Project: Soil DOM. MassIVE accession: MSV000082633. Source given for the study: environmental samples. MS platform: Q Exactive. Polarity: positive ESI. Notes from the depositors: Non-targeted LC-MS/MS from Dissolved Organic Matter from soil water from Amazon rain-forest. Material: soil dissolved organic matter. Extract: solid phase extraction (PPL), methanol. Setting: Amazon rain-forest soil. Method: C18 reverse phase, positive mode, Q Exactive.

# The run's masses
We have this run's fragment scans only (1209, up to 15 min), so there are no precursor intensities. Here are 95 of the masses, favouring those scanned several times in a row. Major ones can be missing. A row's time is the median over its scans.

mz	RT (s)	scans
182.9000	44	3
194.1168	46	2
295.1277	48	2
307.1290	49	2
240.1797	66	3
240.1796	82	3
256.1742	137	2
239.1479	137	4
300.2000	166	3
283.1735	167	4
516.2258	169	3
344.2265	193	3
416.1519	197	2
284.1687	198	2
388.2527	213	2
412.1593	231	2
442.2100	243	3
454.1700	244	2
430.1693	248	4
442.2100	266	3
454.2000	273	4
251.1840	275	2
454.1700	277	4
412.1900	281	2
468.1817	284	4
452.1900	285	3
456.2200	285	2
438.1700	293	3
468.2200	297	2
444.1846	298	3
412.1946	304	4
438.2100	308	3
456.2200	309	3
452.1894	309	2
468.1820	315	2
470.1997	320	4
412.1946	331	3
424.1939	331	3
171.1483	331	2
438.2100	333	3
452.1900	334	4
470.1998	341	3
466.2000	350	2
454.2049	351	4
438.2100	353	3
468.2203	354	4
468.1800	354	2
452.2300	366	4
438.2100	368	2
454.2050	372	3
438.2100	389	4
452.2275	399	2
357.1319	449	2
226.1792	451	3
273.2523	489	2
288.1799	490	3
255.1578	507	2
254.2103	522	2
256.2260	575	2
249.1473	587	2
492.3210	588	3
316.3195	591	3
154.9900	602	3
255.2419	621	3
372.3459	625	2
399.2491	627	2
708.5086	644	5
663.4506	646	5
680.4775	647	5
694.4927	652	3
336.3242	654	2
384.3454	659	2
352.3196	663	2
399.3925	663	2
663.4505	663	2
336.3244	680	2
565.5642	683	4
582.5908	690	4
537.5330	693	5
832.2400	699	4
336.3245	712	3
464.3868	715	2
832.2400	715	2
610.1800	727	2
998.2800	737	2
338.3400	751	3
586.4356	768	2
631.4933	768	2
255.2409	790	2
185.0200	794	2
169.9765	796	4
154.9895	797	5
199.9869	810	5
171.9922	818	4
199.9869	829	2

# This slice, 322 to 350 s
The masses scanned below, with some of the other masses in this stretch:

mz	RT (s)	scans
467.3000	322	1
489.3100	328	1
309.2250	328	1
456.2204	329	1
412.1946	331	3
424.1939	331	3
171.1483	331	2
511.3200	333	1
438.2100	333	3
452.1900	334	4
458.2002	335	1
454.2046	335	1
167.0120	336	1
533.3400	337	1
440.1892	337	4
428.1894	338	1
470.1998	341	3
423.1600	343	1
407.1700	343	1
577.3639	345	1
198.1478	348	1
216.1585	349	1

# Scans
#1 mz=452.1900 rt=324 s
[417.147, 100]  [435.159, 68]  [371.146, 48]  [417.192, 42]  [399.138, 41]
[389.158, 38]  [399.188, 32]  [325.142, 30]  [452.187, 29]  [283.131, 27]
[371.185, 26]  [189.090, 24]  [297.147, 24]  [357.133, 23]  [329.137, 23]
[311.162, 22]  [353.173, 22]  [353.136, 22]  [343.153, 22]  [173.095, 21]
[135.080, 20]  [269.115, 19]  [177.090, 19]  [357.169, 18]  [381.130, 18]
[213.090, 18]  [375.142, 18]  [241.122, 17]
Ion formula C22H30NO9+; adduct and structure open. Confidence 0.97.
Assigned peaks: m/z 135.080 C9H11O+; m/z 173.095 C12H13O+; m/z 177.090 C11H13O2+; m/z 189.090 C12H13O2+; m/z 213.090 C14H13O2+; m/z 241.122 C16H17O2+; m/z 283.131 C18H19O3+ loss of C4H11NO6; m/z 297.147 C19H21O3+ loss of C3H9NO6; m/z 311.162 C20H23O3+ loss of C2H7NO6; m/z 325.142 C20H21O4+; m/z 329.137 C19H21O5+ loss of C3H9NO4; m/z 343.153 C20H23O5+ loss of C2H7NO4; m/z 353.136 C21H21O5+; m/z 357.133 C20H21O6+; m/z 357.169 C21H25O5+ loss of CH5NO4; m/z 371.146 C21H23O6+; m/z 375.142 C20H23O7+ loss of C2H7NO2; m/z 381.130 C22H21O6+; m/z 389.158 C21H25O7+ loss of CH5NO2; m/z 399.188 C19H29NO8+•; m/z 452.187 precursor

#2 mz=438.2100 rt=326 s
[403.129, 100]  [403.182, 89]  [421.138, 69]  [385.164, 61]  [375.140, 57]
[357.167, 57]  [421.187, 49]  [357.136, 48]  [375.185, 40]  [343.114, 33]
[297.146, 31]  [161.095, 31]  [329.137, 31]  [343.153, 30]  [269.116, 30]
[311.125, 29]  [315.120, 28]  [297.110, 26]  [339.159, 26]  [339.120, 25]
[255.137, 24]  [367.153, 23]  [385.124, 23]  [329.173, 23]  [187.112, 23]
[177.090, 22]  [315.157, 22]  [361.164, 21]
Likely formula C22H28O8 ([M+NH4]+, ion C22H32NO8+).

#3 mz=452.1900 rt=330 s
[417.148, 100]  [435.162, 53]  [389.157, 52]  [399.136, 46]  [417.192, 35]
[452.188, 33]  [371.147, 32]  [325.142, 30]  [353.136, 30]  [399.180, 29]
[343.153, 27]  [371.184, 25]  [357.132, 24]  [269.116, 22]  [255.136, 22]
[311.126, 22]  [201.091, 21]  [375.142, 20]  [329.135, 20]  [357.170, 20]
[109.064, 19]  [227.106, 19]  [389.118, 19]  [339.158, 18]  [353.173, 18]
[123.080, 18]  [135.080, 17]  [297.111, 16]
Likely formula C22H26O9 ([M+NH4]+, ion C22H30NO9+). Confidence 0.93.
Assigned peaks: m/z 109.064 C7H9O+; m/z 123.080 C8H11O+; m/z 135.080 C9H11O+; m/z 201.091 C13H13O2+; m/z 227.106 C15H15O2+; m/z 269.116 C17H17O3+ loss of C5H13NO6; m/z 311.126 C19H19O4+; m/z 325.142 C20H21O4+; m/z 339.158 C21H23O4+; m/z 343.153 C20H23O5+ loss of C2H7NO4; m/z 353.136 C21H21O5+; m/z 357.132 C20H21O6+; m/z 357.170 C21H25O5+ loss of CH5NO4; m/z 371.147 C21H23O6+; m/z 375.142 C20H23O7+ loss of C2H7NO2; m/z 389.157 C21H25O7+ loss of CH5NO2; m/z 435.162 C22H27O9+ loss of NH3; m/z 452.188 precursor

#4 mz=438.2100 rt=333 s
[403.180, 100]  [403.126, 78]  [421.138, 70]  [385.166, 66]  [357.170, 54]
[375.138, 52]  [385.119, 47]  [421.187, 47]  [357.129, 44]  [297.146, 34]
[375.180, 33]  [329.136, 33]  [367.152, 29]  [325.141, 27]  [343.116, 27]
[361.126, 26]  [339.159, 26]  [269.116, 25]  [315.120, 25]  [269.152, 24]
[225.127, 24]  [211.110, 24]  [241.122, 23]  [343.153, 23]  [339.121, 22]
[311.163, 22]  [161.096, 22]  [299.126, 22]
Likely formula C22H28O8 ([M+NH4]+, ion C22H32NO8+). Confidence 0.87.
Assigned peaks: m/z 161.096 C11H13O+; m/z 211.110 C15H15O+; m/z 225.127 C16H17O+; m/z 241.122 C16H17O2+ loss of C6H15NO6; m/z 269.152 C18H21O2+ loss of C4H11NO6; m/z 297.146 C19H21O3+; m/z 311.163 C20H23O3+; m/z 325.141 C20H21O4+; m/z 329.136 C19H21O5+; m/z 339.121 C20H19O5+; m/z 339.159 C21H23O4+; m/z 343.116 C19H19O6+; m/z 343.153 C20H23O5+; m/z 357.170 C21H25O5+; m/z 361.126 C19H21O7+; m/z 367.152 C22H23O5+; m/z 375.180 C21H27O6+ loss of CH5NO2

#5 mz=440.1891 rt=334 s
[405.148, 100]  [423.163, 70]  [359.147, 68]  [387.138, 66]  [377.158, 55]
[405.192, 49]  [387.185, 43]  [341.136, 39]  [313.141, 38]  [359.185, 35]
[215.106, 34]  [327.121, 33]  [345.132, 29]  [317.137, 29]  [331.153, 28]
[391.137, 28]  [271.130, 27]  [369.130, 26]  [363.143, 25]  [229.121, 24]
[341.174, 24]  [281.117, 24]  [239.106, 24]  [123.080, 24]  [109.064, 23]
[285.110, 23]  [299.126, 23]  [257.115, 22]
Likely formula C21H26O9 ([M+NH4]+, ion C21H30NO9+). Confidence 0.96.
Assigned peaks: m/z 109.064 C7H9O+; m/z 123.080 C8H11O+; m/z 215.106 C14H15O2+; m/z 229.121 C15H17O2+; m/z 239.106 C16H15O2+; m/z 257.115 C16H17O3+ loss of C5H13NO6; m/z 281.117 C18H17O3+; m/z 299.126 C18H19O4+; m/z 317.137 C18H21O5+ loss of C3H9NO4; m/z 327.121 C19H19O5+; m/z 331.153 C19H23O5+ loss of C2H7NO4; m/z 341.136 C20H21O5+; m/z 345.132 C19H21O6+; m/z 359.147 C20H23O6+; m/z 363.143 C19H23O7+ loss of C2H7NO2; m/z 369.130 C21H21O6+; m/z 377.158 C20H25O7+ loss of CH5NO2; m/z 391.137 C20H23O8+; m/z 423.163 C21H27O9+ loss of NH3

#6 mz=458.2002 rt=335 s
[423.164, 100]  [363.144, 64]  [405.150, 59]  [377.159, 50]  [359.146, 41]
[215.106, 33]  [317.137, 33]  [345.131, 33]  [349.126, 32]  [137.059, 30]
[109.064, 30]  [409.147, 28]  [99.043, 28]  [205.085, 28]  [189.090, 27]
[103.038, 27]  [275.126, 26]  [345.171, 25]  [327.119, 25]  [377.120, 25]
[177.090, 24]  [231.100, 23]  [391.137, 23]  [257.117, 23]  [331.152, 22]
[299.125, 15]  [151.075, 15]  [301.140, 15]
Likely formula C21H28O10 ([M+NH4]+, ion C21H32NO10+). Confidence 0.97.
Assigned peaks: m/z 99.043 C5H7O2+; m/z 103.038 C4H7O3+; m/z 109.064 C7H9O+; m/z 137.059 C8H9O2+; m/z 151.075 C9H11O2+; m/z 177.090 C11H13O2+; m/z 189.090 C12H13O2+; m/z 205.085 C12H13O3+; m/z 215.106 C14H15O2+; m/z 231.100 C14H15O3+; m/z 275.126 C16H19O4+ loss of C5H13NO6; m/z 317.137 C18H21O5+; m/z 331.152 C19H23O5+; m/z 345.131 C19H21O6+; m/z 349.126 C18H21O7+; m/z 359.146 C20H23O6+; m/z 377.159 C20H25O7+; m/z 391.137 C20H23O8+; m/z 409.147 C20H25O9+; m/z 423.164 C21H27O9+ loss of H2O + NH3

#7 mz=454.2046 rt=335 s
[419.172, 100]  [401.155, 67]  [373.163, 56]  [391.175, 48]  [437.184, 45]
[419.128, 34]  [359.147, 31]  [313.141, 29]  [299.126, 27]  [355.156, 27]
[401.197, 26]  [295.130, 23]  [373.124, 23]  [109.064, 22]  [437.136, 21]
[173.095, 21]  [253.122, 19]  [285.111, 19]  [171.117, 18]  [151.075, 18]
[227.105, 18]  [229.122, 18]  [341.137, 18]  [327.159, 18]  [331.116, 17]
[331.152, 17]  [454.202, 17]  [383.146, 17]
Likely formula C22H28O9 ([M+NH4]+, ion C22H32NO9+). A better scan would help confirm this. Confidence 0.92.
Assigned peaks: m/z 109.064 C7H9O+; m/z 151.075 C9H11O2+; m/z 171.117 C13H15+; m/z 173.095 C12H13O+; m/z 227.105 C15H15O2+; m/z 229.122 C15H17O2+; m/z 327.159 C20H23O4+; m/z 331.152 C19H23O5+ loss of C3H9NO4; m/z 341.137 C20H21O5+; m/z 359.147 C20H23O6+; m/z 373.163 C21H25O6+; m/z 383.146 C22H23O6+; m/z 391.175 C21H27O7+ loss of CH5NO2; m/z 454.202 precursor

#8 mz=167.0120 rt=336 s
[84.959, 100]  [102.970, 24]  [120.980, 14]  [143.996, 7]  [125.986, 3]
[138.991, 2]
Likely inorganic or metal-containing ion. Confidence 0.80.

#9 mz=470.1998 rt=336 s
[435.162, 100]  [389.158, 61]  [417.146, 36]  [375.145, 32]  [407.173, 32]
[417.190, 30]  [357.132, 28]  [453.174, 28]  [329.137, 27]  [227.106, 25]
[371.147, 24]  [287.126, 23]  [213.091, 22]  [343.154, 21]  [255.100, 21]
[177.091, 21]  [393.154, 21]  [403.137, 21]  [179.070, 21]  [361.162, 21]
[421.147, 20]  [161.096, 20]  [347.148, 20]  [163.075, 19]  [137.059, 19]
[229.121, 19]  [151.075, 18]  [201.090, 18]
Likely formula C22H28O10 ([M+NH4]+, ion C22H32NO10+). Confidence 0.88.
Assigned peaks: m/z 137.059 C8H9O2+; m/z 151.075 C9H11O2+; m/z 161.096 C11H13O+; m/z 163.075 C10H11O2+; m/z 177.091 C11H13O2+; m/z 179.070 C10H11O3+; m/z 201.090 C13H13O2+; m/z 213.091 C14H13O2+; m/z 227.106 C15H15O2+; m/z 229.121 C15H17O2+; m/z 255.100 C16H15O3+; m/z 287.126 C17H19O4+ loss of C5H13NO6; m/z 329.137 C19H21O5+; m/z 343.154 C20H23O5+; m/z 347.148 C19H23O6+ loss of C3H9NO4; m/z 357.132 C20H21O6+; m/z 361.162 C20H25O6+ loss of C2H7NO4; m/z 371.147 C21H23O6+; m/z 389.158 C21H25O7+; m/z 393.154 C20H25O8+ loss of C2H7NO2; m/z 403.137 C21H23O8+; m/z 421.147 C21H25O9+; m/z 435.162 C22H27O9+ loss of H2O + NH3; m/z 453.174 C22H29O10+ loss of NH3

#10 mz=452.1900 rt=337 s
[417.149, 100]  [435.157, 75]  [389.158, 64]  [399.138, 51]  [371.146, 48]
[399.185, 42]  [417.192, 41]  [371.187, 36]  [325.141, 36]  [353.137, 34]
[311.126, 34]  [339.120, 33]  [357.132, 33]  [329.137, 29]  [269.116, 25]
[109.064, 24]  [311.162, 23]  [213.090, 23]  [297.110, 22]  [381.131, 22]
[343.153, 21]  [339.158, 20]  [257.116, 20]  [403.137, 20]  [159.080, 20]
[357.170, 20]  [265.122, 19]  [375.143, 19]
Likely formula C22H26O9 ([M+NH4]+, ion C22H30NO9+). Confidence 0.91.
Assigned peaks: m/z 109.064 C7H9O+; m/z 159.080 C11H11O+; m/z 213.090 C14H13O2+; m/z 257.116 C16H17O3+ loss of C6H13NO6; m/z 269.116 C17H17O3+ loss of C5H13NO6; m/z 311.126 C19H19O4+; m/z 311.162 C20H23O3+ loss of C2H7NO6; m/z 325.141 C20H21O4+; m/z 329.137 C19H21O5+ loss of C3H9NO4; m/z 339.120 C20H19O5+; m/z 339.158 C21H23O4+; m/z 343.153 C20H23O5+ loss of C2H7NO4; m/z 353.137 C21H21O5+; m/z 357.132 C20H21O6+; m/z 371.146 C21H23O6+; m/z 375.143 C20H23O7+ loss of C2H7NO2; m/z 381.131 C22H21O6+; m/z 389.158 C21H25O7+ loss of CH5NO2; m/z 403.137 C21H23O8+

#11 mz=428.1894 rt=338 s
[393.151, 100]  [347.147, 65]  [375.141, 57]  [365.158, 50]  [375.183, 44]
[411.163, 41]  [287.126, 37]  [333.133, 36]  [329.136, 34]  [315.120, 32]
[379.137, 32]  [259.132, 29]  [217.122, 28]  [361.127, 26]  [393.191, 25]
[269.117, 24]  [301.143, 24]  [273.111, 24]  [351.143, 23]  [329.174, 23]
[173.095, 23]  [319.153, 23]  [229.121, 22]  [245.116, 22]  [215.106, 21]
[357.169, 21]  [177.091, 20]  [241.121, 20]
Likely formula C20H26O9 ([M+NH4]+, ion C20H30NO9+). Confidence 0.97.
Assigned peaks: m/z 173.095 C12H13O+; m/z 177.091 C11H13O2+; m/z 215.106 C14H15O2+; m/z 217.122 C14H17O2+; m/z 229.121 C15H17O2+ loss of C5H13NO7; m/z 245.116 C15H17O3+ loss of C5H13NO6; m/z 259.132 C16H19O3+ loss of C4H11NO6; m/z 269.117 C17H17O3+; m/z 287.126 C17H19O4+; m/z 301.143 C18H21O4+; m/z 315.120 C18H19O5+; m/z 319.153 C18H23O5+ loss of C2H7NO4; m/z 329.136 C19H21O5+; m/z 333.133 C18H21O6+; m/z 347.147 C19H23O6+; m/z 351.143 C18H23O7+ loss of C2H7NO2; m/z 361.127 C19H21O7+; m/z 365.158 C19H25O7+ loss of CH5NO2; m/z 375.141 C20H23O7+ loss of 2 H2O + NH3; m/z 379.137 C19H23O8+; m/z 411.163 C20H27O9+ loss of NH3

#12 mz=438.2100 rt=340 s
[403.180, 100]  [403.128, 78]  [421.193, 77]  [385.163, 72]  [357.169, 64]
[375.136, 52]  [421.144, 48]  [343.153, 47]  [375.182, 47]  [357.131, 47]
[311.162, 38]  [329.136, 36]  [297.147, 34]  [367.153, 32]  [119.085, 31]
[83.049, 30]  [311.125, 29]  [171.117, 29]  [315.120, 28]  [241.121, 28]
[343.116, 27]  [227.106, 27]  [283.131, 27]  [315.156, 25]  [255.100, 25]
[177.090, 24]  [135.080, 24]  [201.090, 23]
Likely formula C22H28O8 ([M+NH4]+, ion C22H32NO8+). Confidence 0.92.
Assigned peaks: m/z 83.049 C5H7O+; m/z 119.085 C9H11+; m/z 135.080 C9H11O+; m/z 171.117 C13H15+; m/z 177.090 C11H13O2+; m/z 201.090 C13H13O2+; m/z 227.106 C15H15O2+; m/z 241.121 C16H17O2+ loss of C6H15NO6; m/z 297.147 C19H21O3+; m/z 311.162 C20H23O3+; m/z 329.136 C19H21O5+; m/z 343.116 C19H19O6+; m/z 343.153 C20H23O5+; m/z 357.131 C20H21O6+; m/z 357.169 C21H25O5+; m/z 367.153 C22H23O5+; m/z 385.163 C22H25O6+ loss of 2 H2O + NH3

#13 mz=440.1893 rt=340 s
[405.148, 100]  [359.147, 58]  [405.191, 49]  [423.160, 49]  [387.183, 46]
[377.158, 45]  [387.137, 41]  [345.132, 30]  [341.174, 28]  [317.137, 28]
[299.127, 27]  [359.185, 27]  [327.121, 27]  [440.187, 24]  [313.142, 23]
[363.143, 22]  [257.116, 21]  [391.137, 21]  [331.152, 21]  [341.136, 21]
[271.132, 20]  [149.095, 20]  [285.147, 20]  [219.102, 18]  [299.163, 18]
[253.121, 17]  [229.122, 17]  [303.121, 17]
Likely formula C21H26O9 ([M+NH4]+, ion C21H30NO9+). Confidence 0.94.
Assigned peaks: m/z 149.095 C10H13O+; m/z 219.102 C13H15O3+; m/z 229.122 C15H17O2+; m/z 257.116 C16H17O3+ loss of C5H13NO6; m/z 271.132 C17H19O3+ loss of C4H11NO6; m/z 285.147 C18H21O3+ loss of C3H9NO6; m/z 299.127 C18H19O4+; m/z 299.163 C19H23O3+ loss of C2H7NO6; m/z 303.121 C17H19O5+ loss of C4H11NO4; m/z 313.142 C19H21O4+; m/z 317.137 C18H21O5+ loss of C3H9NO4; m/z 327.121 C19H19O5+; m/z 331.152 C19H23O5+ loss of C2H7NO4; m/z 341.136 C20H21O5+; m/z 345.132 C19H21O6+; m/z 359.147 C20H23O6+; m/z 363.143 C19H23O7+ loss of C2H7NO2; m/z 377.158 C20H25O7+ loss of CH5NO2; m/z 391.137 C20H23O8+; m/z 440.187 precursor

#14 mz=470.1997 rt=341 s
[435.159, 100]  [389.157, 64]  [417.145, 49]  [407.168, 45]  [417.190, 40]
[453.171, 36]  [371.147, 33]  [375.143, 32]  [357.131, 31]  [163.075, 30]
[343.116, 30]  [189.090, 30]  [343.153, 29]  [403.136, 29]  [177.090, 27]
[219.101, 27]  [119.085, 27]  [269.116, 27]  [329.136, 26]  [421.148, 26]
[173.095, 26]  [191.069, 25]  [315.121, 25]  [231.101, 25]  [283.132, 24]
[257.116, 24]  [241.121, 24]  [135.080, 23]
Likely formula C22H28O10 ([M+NH4]+, ion C22H32NO10+). Confidence 0.99.
Assigned peaks: m/z 119.085 C9H11+; m/z 135.080 C9H11O+; m/z 163.075 C10H11O2+; m/z 173.095 C12H13O+; m/z 177.090 C11H13O2+; m/z 189.090 C12H13O2+; m/z 191.069 C11H11O3+; m/z 219.101 C13H15O3+; m/z 231.101 C14H15O3+; m/z 241.121 C16H17O2+; m/z 257.116 C16H17O3+; m/z 329.136 C19H21O5+; m/z 343.116 C19H19O6+; m/z 343.153 C20H23O5+; m/z 357.131 C20H21O6+; m/z 371.147 C21H23O6+; m/z 375.143 C20H23O7+; m/z 389.157 C21H25O7+; m/z 403.136 C21H23O8+; m/z 407.168 C21H27O8+ loss of CH5NO2; m/z 421.148 C21H25O9+

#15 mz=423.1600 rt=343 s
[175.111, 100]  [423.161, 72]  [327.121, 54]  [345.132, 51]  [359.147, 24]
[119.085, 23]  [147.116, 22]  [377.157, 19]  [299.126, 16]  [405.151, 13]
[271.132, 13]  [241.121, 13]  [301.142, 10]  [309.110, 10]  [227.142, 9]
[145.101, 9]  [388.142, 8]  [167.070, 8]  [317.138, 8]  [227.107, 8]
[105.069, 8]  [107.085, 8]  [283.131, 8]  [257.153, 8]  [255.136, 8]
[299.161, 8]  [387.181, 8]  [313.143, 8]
Mass differences fit H2O to 405.151. Candidate ion formulas, none certain: C19H28NaO9+, score 0.61. The first would be C19H28O9 as [M+Na]+. Under C19H28NaO9+: assigned ions: 405.151 C19H26NaO8+, 377.157 C18H26NaO7+, 345.132 C19H21O6+, 327.121 C19H19O5+, 317.138 C18H21O5+, 301.142 C18H21O4+, 299.161 C17H24NaO3+, 299.126 C18H19O4+, 283.131 C18H19O3+, 271.132 C17H19O3+, 257.153 C17H21O2+, 255.136 C17H19O2+, 241.121 C16H17O2+, 227.142 C16H19O+, 227.107 C15H15O2+, 175.111 C12H15O+, 167.070 C9H11O3+, 147.116 C11H15+, 145.101 C11H13+, 119.085 C9H11+, 107.085 C8H11+, 105.069 C8H9+. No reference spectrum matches.

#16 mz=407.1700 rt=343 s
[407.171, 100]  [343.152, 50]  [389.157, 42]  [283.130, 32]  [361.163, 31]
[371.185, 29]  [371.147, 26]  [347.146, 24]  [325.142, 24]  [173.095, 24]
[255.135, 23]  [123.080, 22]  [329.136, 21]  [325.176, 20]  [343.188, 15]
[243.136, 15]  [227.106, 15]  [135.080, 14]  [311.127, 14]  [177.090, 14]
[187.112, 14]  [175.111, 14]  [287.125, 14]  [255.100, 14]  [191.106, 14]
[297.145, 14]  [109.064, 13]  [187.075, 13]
Likely formula C21H26O8 ([M+H]+, ion C21H27O8+). Confidence 0.90. Class: Prenol lipids.
Assigned peaks: m/z 109.064 C7H9O+; m/z 123.080 C8H11O+; m/z 135.080 C9H11O+; m/z 173.095 C12H13O+; m/z 175.111 C12H15O+; m/z 177.090 C11H13O2+; m/z 187.075 C12H11O2+; m/z 187.112 C13H15O+; m/z 191.106 C12H15O2+; m/z 227.106 C15H15O2+ loss of C6H12O6; m/z 243.136 C16H19O2+ loss of C5H8O6; m/z 255.100 C16H15O3+ loss of C5H12O5; m/z 311.127 C19H19O4+; m/z 325.142 C20H21O4+; m/z 329.136 C19H21O5+ loss of C2H6O3; m/z 343.152 C20H23O5+ loss of CH2O2 + H2O; m/z 361.163 C20H25O6+ loss of CH2O2; m/z 371.147 C21H23O6+ loss of 2 H2O; m/z 389.157 C21H25O7+ loss of H2O; m/z 407.171 precursor

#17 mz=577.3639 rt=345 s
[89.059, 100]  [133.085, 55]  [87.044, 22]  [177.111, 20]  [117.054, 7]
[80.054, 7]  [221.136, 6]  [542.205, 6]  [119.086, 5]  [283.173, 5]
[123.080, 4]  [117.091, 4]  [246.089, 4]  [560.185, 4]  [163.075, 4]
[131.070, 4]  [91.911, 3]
By mass alone: 133.085 C6H13O3+, 117.054 C5H9O3+, 89.059 C4H9O2+, 87.044 C4H7O2+. No confident formula. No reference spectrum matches.

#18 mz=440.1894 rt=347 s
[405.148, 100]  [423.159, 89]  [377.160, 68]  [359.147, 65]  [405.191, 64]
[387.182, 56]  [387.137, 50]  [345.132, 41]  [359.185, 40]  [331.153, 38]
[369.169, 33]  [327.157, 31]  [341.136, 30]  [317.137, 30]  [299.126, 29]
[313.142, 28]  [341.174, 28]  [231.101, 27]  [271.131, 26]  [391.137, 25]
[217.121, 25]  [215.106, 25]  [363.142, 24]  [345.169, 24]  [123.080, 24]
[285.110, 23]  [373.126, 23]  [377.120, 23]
Likely formula C21H26O9 ([M+NH4]+, ion C21H30NO9+). Confidence 0.94.
Assigned peaks: m/z 123.080 C8H11O+; m/z 215.106 C14H15O2+; m/z 217.121 C14H17O2+; m/z 231.101 C14H15O3+; m/z 271.131 C17H19O3+ loss of C4H11NO6; m/z 299.126 C18H19O4+; m/z 313.142 C19H21O4+; m/z 317.137 C18H21O5+ loss of C3H9NO4; m/z 327.157 C20H23O4+; m/z 331.153 C19H23O5+ loss of C2H7NO4; m/z 341.136 C20H21O5+; m/z 345.132 C19H21O6+; m/z 345.169 C20H25O5+ loss of CH5NO4; m/z 359.147 C20H23O6+; m/z 363.142 C19H23O7+ loss of C2H7NO2; m/z 373.126 C20H21O7+; m/z 377.160 C20H25O7+ loss of CH5NO2; m/z 391.137 C20H23O8+

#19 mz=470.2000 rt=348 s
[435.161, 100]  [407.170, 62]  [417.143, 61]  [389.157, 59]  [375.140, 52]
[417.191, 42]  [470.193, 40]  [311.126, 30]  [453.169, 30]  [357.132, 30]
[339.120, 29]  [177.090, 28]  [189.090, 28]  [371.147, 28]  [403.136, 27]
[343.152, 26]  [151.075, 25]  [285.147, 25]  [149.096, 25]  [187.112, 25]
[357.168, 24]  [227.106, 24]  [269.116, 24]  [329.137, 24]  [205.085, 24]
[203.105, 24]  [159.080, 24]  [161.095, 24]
Likely formula C22H28O10 ([M+NH4]+, ion C22H32NO10+). Confidence 0.93.
Assigned peaks: m/z 149.096 C10H13O+; m/z 151.075 C9H11O2+; m/z 159.080 C11H11O+; m/z 161.095 C11H13O+; m/z 177.090 C11H13O2+; m/z 187.112 C13H15O+; m/z 189.090 C12H13O2+; m/z 203.105 C13H15O2+; m/z 205.085 C12H13O3+; m/z 227.106 C15H15O2+; m/z 285.147 C18H21O3+ loss of C4H11NO7; m/z 311.126 C19H19O4+; m/z 329.137 C19H21O5+; m/z 343.152 C20H23O5+; m/z 357.132 C20H21O6+; m/z 357.168 C21H25O5+; m/z 371.147 C21H23O6+; m/z 389.157 C21H25O7+; m/z 403.136 C21H23O8+; m/z 407.170 C21H27O8+ loss of CH5NO2; m/z 435.161 C22H27O9+ loss of H2O + NH3

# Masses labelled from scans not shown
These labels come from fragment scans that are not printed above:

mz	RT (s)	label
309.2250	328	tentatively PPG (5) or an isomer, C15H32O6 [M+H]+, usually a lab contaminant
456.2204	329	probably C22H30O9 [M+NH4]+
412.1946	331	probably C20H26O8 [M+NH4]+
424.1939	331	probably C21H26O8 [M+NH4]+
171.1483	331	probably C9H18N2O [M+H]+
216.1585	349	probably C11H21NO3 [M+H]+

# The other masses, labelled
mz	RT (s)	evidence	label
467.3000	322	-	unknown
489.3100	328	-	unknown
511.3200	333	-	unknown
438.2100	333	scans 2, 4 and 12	probably C22H28O8 [M+NH4]+
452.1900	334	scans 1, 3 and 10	probably C22H26O9 [M+NH4]+
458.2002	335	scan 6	probably C21H28O10 [M+NH4]+
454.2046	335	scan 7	probably C22H28O9 [M+NH4]+
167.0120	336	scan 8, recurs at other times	probably an inorganic or metal-containing ion (perhaps background, or a peak's tail)
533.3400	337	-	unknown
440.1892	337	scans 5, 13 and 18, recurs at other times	probably C21H26O9 [M+NH4]+ (perhaps background, or a peak's tail)
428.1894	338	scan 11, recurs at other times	probably C20H26O9 [M+NH4]+ (perhaps background, or a peak's tail)
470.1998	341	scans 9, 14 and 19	probably C22H28O10 [M+NH4]+
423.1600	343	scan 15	unknown
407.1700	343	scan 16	probably C21H26O8 [M+H]+
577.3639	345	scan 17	unknown
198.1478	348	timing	probably [M+H-H2O]+ of the molecule that gives 216.1585 (C11H21NO3)

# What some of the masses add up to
- At 349 s, 2 masses probably come from one molecule, C11H21NO3: 216.1585 [M+H]+ and 198.1478 [M+H-H2O]+.